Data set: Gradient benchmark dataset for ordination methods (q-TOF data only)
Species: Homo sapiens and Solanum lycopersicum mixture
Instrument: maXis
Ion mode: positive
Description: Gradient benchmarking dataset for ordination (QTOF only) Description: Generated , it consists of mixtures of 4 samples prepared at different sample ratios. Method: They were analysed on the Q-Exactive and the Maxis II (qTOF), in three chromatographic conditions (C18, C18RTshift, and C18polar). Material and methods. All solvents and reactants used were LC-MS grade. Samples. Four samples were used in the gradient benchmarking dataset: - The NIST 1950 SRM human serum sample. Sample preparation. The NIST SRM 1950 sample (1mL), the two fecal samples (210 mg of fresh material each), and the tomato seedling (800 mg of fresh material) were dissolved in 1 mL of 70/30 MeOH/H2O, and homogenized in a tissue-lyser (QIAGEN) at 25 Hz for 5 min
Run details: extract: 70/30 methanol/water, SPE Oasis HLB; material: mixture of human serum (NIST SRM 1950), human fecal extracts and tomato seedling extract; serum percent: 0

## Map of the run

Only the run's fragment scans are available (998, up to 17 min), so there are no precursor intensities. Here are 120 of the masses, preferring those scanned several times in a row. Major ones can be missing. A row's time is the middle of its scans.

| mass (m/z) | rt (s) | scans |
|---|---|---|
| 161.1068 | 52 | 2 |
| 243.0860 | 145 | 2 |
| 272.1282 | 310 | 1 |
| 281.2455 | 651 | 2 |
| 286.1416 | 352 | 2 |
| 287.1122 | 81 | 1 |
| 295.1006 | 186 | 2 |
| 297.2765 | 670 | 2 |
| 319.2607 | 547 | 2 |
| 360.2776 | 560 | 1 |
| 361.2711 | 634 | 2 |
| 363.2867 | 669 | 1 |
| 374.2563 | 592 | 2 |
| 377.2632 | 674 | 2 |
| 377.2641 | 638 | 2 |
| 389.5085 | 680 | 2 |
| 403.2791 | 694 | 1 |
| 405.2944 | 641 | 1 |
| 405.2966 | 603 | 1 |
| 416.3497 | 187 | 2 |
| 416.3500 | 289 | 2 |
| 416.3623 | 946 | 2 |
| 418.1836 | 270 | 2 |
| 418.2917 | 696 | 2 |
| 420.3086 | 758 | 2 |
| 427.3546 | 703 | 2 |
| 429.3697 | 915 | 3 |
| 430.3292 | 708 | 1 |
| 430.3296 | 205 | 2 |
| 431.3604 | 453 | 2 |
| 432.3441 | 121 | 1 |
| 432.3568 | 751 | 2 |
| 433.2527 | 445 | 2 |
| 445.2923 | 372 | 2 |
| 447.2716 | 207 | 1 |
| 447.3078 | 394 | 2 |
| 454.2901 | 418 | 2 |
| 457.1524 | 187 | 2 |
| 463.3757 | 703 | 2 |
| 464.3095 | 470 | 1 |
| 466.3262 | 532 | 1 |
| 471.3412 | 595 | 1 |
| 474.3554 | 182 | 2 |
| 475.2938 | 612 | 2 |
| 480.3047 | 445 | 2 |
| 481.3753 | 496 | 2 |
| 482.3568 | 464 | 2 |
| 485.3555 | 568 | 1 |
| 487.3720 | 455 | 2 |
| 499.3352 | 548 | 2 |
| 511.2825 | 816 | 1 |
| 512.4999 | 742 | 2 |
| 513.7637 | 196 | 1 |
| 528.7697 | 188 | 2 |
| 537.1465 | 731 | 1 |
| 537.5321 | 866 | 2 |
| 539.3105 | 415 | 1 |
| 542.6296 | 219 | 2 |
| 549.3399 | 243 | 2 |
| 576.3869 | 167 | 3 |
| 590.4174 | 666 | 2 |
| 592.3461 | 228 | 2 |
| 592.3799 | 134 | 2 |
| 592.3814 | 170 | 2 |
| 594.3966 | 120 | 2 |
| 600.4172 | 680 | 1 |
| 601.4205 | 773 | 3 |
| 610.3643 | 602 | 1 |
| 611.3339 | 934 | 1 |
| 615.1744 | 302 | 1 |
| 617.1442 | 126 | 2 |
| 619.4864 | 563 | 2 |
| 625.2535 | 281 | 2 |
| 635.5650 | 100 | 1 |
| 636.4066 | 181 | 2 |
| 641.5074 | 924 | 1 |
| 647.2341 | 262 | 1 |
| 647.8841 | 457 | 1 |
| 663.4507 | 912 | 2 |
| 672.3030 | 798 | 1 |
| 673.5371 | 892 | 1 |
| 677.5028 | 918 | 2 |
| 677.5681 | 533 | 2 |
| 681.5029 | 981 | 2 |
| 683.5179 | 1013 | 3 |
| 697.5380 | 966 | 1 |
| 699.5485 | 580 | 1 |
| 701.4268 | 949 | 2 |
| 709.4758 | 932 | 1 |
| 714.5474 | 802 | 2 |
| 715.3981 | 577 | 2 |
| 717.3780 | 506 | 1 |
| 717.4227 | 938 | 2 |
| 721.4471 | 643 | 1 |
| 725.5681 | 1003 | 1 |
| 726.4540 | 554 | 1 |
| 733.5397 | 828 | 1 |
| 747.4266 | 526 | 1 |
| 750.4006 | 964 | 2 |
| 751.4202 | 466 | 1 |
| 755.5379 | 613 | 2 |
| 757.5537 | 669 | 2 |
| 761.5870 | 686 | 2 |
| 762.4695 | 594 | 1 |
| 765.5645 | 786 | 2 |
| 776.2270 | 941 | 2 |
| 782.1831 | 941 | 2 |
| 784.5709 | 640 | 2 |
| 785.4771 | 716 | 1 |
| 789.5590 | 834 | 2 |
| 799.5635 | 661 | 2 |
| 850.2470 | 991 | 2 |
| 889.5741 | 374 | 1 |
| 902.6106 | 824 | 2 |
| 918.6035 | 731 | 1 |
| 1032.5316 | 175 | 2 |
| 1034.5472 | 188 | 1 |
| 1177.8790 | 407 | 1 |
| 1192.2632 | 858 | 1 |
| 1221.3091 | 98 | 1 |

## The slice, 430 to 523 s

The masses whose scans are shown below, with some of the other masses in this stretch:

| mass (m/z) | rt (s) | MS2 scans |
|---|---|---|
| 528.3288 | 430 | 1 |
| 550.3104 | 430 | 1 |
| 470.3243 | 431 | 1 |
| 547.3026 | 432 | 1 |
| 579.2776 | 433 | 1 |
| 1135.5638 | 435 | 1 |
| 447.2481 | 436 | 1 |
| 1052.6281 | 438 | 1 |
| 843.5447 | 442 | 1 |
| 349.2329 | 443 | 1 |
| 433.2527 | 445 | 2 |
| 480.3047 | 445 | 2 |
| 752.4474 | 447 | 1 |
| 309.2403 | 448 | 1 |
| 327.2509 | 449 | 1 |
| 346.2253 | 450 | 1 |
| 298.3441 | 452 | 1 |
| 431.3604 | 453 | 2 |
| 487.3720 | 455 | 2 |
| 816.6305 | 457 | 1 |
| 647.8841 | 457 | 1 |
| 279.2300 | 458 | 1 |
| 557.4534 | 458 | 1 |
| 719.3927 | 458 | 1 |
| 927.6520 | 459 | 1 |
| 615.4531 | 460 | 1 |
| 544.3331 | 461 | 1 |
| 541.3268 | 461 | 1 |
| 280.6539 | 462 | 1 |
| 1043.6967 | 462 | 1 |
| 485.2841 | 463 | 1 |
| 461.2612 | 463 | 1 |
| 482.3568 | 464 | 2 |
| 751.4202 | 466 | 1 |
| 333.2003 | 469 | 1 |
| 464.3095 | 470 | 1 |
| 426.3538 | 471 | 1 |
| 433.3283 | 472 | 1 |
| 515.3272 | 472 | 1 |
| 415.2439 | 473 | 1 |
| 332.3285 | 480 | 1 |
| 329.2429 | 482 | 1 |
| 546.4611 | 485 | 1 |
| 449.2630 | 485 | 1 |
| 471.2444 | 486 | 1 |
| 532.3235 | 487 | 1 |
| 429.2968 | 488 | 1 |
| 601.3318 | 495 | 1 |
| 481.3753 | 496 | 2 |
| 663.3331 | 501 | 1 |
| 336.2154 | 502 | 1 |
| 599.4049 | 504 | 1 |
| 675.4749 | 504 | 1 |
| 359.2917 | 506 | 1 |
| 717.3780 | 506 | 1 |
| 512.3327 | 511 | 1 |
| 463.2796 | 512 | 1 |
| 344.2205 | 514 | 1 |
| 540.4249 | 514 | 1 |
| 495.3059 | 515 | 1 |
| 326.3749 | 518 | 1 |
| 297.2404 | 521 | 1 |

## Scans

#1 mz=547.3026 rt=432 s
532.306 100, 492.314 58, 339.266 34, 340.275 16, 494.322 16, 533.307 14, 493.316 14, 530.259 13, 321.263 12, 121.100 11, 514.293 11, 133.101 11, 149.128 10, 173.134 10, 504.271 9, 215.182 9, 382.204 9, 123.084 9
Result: By mass alone: 149.128 C6H17N2O2+, 133.101 C10H13+.

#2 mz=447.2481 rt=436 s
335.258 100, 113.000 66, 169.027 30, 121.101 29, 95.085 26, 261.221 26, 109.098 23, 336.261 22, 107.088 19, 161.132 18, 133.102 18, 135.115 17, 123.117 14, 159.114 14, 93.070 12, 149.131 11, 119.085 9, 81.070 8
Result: Ion C22H40O7P+, likely [M+H]+ of C22H39O7P; structure open. Confidence 0.95. Class: Glycerophospholipids.
Possible structures for C22H39O7P [M+H]+ (probability):
- CCC=CCC=CCC=CCCCCCCCC(=O)OCC(O)COP(=O)(O)OC (in silico) 11%
- CCC=CCC=CCC=CCCCCCCCC(=O)OC(CO)COP(=O)(O)OC (in silico) 4%
- other 85%

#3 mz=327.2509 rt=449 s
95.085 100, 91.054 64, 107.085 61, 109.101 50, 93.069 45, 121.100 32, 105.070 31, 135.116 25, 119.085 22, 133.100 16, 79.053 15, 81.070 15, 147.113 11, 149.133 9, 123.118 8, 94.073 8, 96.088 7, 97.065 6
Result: Ion C19H35O4+, likely [M+H]+ of C19H34O4; structure open. Confidence 0.79. Class: Fatty Acyls.

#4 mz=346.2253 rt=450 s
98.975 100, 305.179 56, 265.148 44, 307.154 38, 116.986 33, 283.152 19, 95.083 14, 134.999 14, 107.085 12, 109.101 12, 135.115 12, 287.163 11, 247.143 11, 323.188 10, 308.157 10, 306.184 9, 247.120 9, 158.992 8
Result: By mass alone: 109.101 C8H13+, 107.085 C8H11+.

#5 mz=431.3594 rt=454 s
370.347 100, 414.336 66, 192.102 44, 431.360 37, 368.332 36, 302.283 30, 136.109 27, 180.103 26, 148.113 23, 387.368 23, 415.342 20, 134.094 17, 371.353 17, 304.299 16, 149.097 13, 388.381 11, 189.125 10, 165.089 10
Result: The ion is C27H47N2O2+. Confidence 0.95.

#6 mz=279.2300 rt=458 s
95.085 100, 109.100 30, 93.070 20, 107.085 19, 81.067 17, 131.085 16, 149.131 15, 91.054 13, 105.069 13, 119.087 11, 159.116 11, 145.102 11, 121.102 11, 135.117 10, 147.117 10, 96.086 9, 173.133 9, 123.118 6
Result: Likely the lipid FA 18:3 (C18H30O2, [M+H]+). Confidence 0.79.

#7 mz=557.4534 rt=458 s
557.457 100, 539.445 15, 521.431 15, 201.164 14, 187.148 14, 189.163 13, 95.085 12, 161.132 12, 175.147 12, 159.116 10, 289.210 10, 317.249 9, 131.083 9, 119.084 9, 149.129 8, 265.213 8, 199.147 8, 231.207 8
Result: Appears at about the same time as scan 6, and the two masses fit one molecule, C18H30O2, as [M+H]+ there and [2M+H]+ here. That would make the ion C36H61O4+.

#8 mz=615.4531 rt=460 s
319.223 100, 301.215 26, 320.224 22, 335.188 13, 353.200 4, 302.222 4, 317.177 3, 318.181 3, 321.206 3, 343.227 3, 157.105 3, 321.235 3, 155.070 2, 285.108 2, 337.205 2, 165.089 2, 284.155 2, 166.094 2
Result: The ion is C36H64NaO6+. Confidence 0.96. Class: Fatty Acyls.

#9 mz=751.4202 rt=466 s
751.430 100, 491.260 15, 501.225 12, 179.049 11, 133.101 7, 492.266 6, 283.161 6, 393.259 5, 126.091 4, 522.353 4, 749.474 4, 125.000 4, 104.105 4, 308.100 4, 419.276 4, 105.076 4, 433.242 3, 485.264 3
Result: By mass alone: 133.101 C10H13+, 126.091 C7H12NO+.

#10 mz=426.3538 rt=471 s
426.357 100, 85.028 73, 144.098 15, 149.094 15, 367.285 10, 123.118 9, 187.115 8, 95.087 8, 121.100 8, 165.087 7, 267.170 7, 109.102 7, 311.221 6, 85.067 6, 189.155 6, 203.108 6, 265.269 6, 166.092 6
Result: Assigned product ions: 311.221 C18H31O4+, 85.028 C4H5O2+. Tentative composition C25H48NO4+.

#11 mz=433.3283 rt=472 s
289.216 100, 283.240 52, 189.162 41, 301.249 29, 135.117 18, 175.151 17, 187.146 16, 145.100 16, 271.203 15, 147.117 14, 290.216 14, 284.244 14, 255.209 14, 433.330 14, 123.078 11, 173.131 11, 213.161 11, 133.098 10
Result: The ion is C27H45O4+. This scan alone may not settle the call.

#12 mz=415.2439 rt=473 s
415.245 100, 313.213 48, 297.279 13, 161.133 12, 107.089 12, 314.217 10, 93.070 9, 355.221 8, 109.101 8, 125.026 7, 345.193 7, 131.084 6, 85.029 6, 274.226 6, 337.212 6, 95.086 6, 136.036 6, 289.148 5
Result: Tentative composition C23H36NaO5+. This scan alone may not settle the call. Confidence 0.81.

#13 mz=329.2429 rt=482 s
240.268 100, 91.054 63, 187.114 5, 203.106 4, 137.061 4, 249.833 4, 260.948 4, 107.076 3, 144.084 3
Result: Tentative composition C20H34NaO2+. This ion alone may not settle the call. Much of the strong signal is not assigned to this ion.

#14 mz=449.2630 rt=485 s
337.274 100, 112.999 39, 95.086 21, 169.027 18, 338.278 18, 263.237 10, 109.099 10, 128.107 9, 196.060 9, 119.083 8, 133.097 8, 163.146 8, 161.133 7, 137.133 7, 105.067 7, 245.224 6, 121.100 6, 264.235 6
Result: [M+H]+ of C22H41O7P; a weak lead is CCCCCC=CCC=CCCCCCCCC(=O)OCC(O)COP(=O)(O)OC or something close to it. Confidence 0.54. Class: Glycerophospholipids. This scan alone may not settle the call.

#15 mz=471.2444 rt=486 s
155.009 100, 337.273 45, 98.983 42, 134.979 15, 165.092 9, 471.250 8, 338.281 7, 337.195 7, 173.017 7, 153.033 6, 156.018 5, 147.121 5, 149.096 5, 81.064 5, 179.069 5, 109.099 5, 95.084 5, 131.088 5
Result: Appears at about the same time as scan 14, and together they fit one molecule, C22H41O7P, as [M+H]+ there and [M+Na]+ here. That would make the ion C22H41NaO7P+.

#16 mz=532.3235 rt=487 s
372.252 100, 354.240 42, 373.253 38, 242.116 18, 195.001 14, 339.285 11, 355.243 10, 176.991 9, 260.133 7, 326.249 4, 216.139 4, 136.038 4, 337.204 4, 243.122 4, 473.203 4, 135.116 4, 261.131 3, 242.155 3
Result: Tentative composition C28H47NNaO7+. This scan alone may not settle the call. Confidence 0.69.

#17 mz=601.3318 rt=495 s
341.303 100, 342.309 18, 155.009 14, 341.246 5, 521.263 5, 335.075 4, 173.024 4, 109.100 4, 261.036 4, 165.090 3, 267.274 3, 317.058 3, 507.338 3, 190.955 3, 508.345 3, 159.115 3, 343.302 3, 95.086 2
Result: Likely the lipid LPI 18:0 (C27H53O12P, [M+H]+). This scan alone may not settle the call. Confidence 0.74.

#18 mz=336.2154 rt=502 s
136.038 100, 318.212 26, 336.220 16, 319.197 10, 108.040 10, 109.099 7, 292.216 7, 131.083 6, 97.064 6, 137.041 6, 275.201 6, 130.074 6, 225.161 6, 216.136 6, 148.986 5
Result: [M+H]+ of C19H29NO4; a weak lead is 5-(dodecanoylamino)-2-hydroxybenzoic acid, CCCCCCCCCCCC(=O)Nc1ccc(O)c(C(=O)O)c1 or something close to it. Confidence 0.56. Class: Benzene and substituted derivatives. This scan alone may not settle the call.

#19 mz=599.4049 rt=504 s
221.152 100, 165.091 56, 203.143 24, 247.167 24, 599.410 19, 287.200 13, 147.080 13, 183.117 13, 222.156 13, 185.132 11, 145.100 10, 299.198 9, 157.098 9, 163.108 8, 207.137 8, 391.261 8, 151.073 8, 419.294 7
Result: Tentative composition C40H55O4+. Confidence 0.76. Class: Prenol lipids.

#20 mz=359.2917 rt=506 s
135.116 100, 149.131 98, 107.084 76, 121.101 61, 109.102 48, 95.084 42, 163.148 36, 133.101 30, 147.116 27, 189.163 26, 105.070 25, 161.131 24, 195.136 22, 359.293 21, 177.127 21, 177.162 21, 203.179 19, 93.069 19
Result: Fragment formulas: 163.148 C12H19+, 149.131 C11H17+, 135.116 C10H15+, 121.101 C9H13+, 109.102 C8H13+, 95.084 C7H11+. [M+H-H2O]+ of C24H40O3; a weak lead is Lithocholic acid, CC(CCC(=O)O)C1CCC2C3CCC4CC(O)CCC4(C)C3CCC12C or something close to it. Confidence 0.54.
Possible structures for C24H40O3 [M+H-H2O]+ (probability):
- Lithocholic acid, CC(CCC(=O)O)C1CCC2C3CCC4CC(O)CCC4(C)C3CCC12C 48%
- CC(CCC(=O)O)C1CCC2C3CCC4CCCC(O)C4(C)C3CCC12C 4%
- CC(CCC1CCC2C3CCC4CC(O)CCC4(C)C3CCC12C)C(=O)O 3%
- other 45%

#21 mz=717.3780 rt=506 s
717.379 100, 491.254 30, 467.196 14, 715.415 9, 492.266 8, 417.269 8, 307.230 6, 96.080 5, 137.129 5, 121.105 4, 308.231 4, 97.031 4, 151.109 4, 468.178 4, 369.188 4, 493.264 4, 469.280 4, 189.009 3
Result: By mass alone: 96.080 C6H10N+.

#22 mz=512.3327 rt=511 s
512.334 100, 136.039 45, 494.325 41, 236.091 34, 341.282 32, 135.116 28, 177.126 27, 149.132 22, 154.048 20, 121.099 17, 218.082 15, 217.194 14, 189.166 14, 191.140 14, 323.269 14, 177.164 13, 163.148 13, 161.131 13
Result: Mass differences fit H2O to 494.325. Tentative composition C31H46NO5+. This scan alone may not settle the call. Confidence 0.77.

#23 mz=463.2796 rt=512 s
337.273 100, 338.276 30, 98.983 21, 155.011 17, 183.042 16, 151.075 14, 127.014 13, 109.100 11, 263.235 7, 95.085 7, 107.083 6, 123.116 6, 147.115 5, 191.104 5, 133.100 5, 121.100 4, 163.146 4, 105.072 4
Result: [M+H]+ of C23H43O7P; a weak lead is CCCCCC=CCC=CCCCCCCCC(=O)OCC(O)COP(=O)(O)OCC or something close to it. This scan alone may not settle the call. Confidence 0.64.

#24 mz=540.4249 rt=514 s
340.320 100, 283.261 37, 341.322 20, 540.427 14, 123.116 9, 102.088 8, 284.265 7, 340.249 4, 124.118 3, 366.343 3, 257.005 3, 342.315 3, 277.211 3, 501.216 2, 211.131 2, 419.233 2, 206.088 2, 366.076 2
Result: Ion C31H58NO6+, likely [M+H]+ of C31H57NO6; structure open. Confidence 0.79. Class: Fatty Acyls.
Possible structures for C31H57NO6 [M+H]+ (probability):
- CCCCCCCCCCCCCCCC(=O)OCCN1C(C)(C)CC(OC(=O)CCC(=O)O)CC1(C)C (in silico) 23%
- other 77%

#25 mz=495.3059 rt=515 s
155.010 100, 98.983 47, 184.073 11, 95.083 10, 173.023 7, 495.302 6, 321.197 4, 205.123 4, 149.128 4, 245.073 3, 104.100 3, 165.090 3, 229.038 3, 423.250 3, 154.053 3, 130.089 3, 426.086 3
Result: Assigned product ions: 155.010 C3H8O5P+, 98.983 H4O4P+. Ion C24H48O8P+, likely [M+H]+ of C24H47O8P; structure open. Confidence 0.90. Class: Glycerophospholipids.

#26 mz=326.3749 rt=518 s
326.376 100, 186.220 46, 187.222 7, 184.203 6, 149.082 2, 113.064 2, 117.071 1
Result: The ion is C22H48N+. This scan alone may not settle the call.

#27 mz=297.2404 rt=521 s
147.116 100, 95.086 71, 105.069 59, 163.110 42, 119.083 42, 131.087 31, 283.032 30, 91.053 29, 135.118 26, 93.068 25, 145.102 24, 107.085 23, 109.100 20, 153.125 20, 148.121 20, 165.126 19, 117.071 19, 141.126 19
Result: Tentative composition C18H33O3+. This scan alone may not settle the call. Confidence 0.81.

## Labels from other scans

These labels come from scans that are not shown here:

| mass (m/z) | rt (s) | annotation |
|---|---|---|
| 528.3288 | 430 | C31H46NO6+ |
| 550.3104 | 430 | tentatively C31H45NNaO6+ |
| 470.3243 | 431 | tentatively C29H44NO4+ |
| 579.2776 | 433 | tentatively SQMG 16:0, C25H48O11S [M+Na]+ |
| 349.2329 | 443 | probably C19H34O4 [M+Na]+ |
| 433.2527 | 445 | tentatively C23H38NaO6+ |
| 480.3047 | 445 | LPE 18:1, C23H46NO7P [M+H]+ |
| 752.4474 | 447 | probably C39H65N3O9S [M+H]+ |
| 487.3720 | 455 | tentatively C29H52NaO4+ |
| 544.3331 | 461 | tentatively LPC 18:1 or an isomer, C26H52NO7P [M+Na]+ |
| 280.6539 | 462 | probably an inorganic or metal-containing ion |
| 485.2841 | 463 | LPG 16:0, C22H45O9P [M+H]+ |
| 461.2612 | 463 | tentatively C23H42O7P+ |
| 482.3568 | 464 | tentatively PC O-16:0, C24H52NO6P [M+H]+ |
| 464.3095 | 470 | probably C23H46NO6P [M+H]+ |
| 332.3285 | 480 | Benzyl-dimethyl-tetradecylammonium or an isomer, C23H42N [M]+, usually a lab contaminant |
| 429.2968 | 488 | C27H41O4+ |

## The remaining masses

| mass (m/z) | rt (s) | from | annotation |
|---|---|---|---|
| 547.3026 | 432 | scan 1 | unlabelled |
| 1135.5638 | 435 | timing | probably [2M+Na]+ of the molecule that gives 579.2776 (tentatively SQMG 16:0) |
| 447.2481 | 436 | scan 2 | probably C22H39O7P [M+H]+ |
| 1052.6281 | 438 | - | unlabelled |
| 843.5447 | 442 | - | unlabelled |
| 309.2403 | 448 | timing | probably [M+H-H2O]+ of the molecule that gives 327.2509 (C19H34O4) |
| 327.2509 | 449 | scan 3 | probably C19H34O4 [M+H]+ |
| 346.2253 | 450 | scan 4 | unlabelled |
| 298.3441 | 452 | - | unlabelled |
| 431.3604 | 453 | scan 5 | C27H47N2O2+ |
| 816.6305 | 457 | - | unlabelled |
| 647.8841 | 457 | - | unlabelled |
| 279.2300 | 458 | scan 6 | likely FA 18:3, C18H30O2 [M+H]+ |
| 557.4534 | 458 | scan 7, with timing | probably [2M+H]+ of the molecule that gives 279.2300 (likely FA 18:3) |
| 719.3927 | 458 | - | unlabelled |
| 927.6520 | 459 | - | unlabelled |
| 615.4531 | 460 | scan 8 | C36H64NaO6+ |
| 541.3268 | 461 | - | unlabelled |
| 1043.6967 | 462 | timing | probably [2M+H]+ of the molecule that gives 544.3331 (tentatively LPC 18:1 or an isomer) |
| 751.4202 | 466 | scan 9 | unlabelled |
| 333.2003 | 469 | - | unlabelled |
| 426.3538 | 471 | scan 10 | tentatively C25H48NO4+ |
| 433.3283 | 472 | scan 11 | probably C27H45O4+ |
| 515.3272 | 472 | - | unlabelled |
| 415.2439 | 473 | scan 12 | tentatively C23H36NaO5+ |
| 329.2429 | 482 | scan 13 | tentatively C20H34NaO2+ (the spectrum may be mixed) |
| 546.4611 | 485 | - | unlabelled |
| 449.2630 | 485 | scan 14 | tentatively CCCCCC=CCC=CCCCCCCCC(=O)OCC(O)COP(=O)(O)OC or an isomer, C22H41O7P [M+H]+ |
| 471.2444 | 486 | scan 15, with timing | probably [M+Na]+ of the molecule that gives 449.2630 (tentatively CCCCCC=CCC=CCCCCCCCC(=O)OCC(O)COP(=O)(O)OC or an isomer) |
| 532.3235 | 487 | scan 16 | tentatively C28H47NNaO7+ |
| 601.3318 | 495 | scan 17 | likely LPI 18:0, C27H53O12P [M+H]+ |
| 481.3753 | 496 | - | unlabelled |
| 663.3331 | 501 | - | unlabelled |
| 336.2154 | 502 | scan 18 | tentatively 5-(dodecanoylamino)-2-hydroxybenzoic acid or an isomer, C19H29NO4 [M+H]+ |
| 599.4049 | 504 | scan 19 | tentatively C40H55O4+ |
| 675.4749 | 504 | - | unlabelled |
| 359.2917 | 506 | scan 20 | tentatively Lithocholic acid or an isomer, C24H40O3 [M+H-H2O]+ |
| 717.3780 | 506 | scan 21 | unlabelled |
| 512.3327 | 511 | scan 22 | tentatively C31H46NO5+ |
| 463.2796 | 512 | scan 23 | tentatively CCCCCC=CCC=CCCCCCCCC(=O)OCC(O)COP(=O)(O)OCC or an isomer, C23H43O7P [M+H]+ |
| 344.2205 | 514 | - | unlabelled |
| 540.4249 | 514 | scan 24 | probably C31H57NO6 [M+H]+ |
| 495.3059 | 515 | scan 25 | probably C24H47O8P [M+H]+ |
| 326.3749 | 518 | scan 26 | probably C22H48N+ |
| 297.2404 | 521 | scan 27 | tentatively C18H33O3+ |

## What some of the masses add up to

- At 433 s, 2 masses probably come from one molecule, tentatively SQMG 16:0 (C25H48O11S): 579.2776 [M+Na]+ and 1135.5638 [2M+Na]+.
- At 449 s, 2 masses probably come from one molecule, C19H34O4: 327.2509 [M+H]+ and 309.2403 [M+H-H2O]+.
- At 458 s, 2 masses probably come from one molecule, likely FA 18:3 (C18H30O2): 279.2300 [M+H]+ and 557.4534 [2M+H]+.
- At 461 s, 2 masses probably come from one molecule, tentatively LPC 18:1 or an isomer (C26H52NO7P): 544.3331 [M+Na]+ and 1043.6967 [2M+H]+.
- At 485 s, 2 masses probably come from one molecule, tentatively CCCCCC=CCC=CCCCCCCCC(=O)OCC(O)COP(=O)(O)OC or an isomer (C22H41O7P): 449.2630 [M+H]+ and 471.2444 [M+Na]+.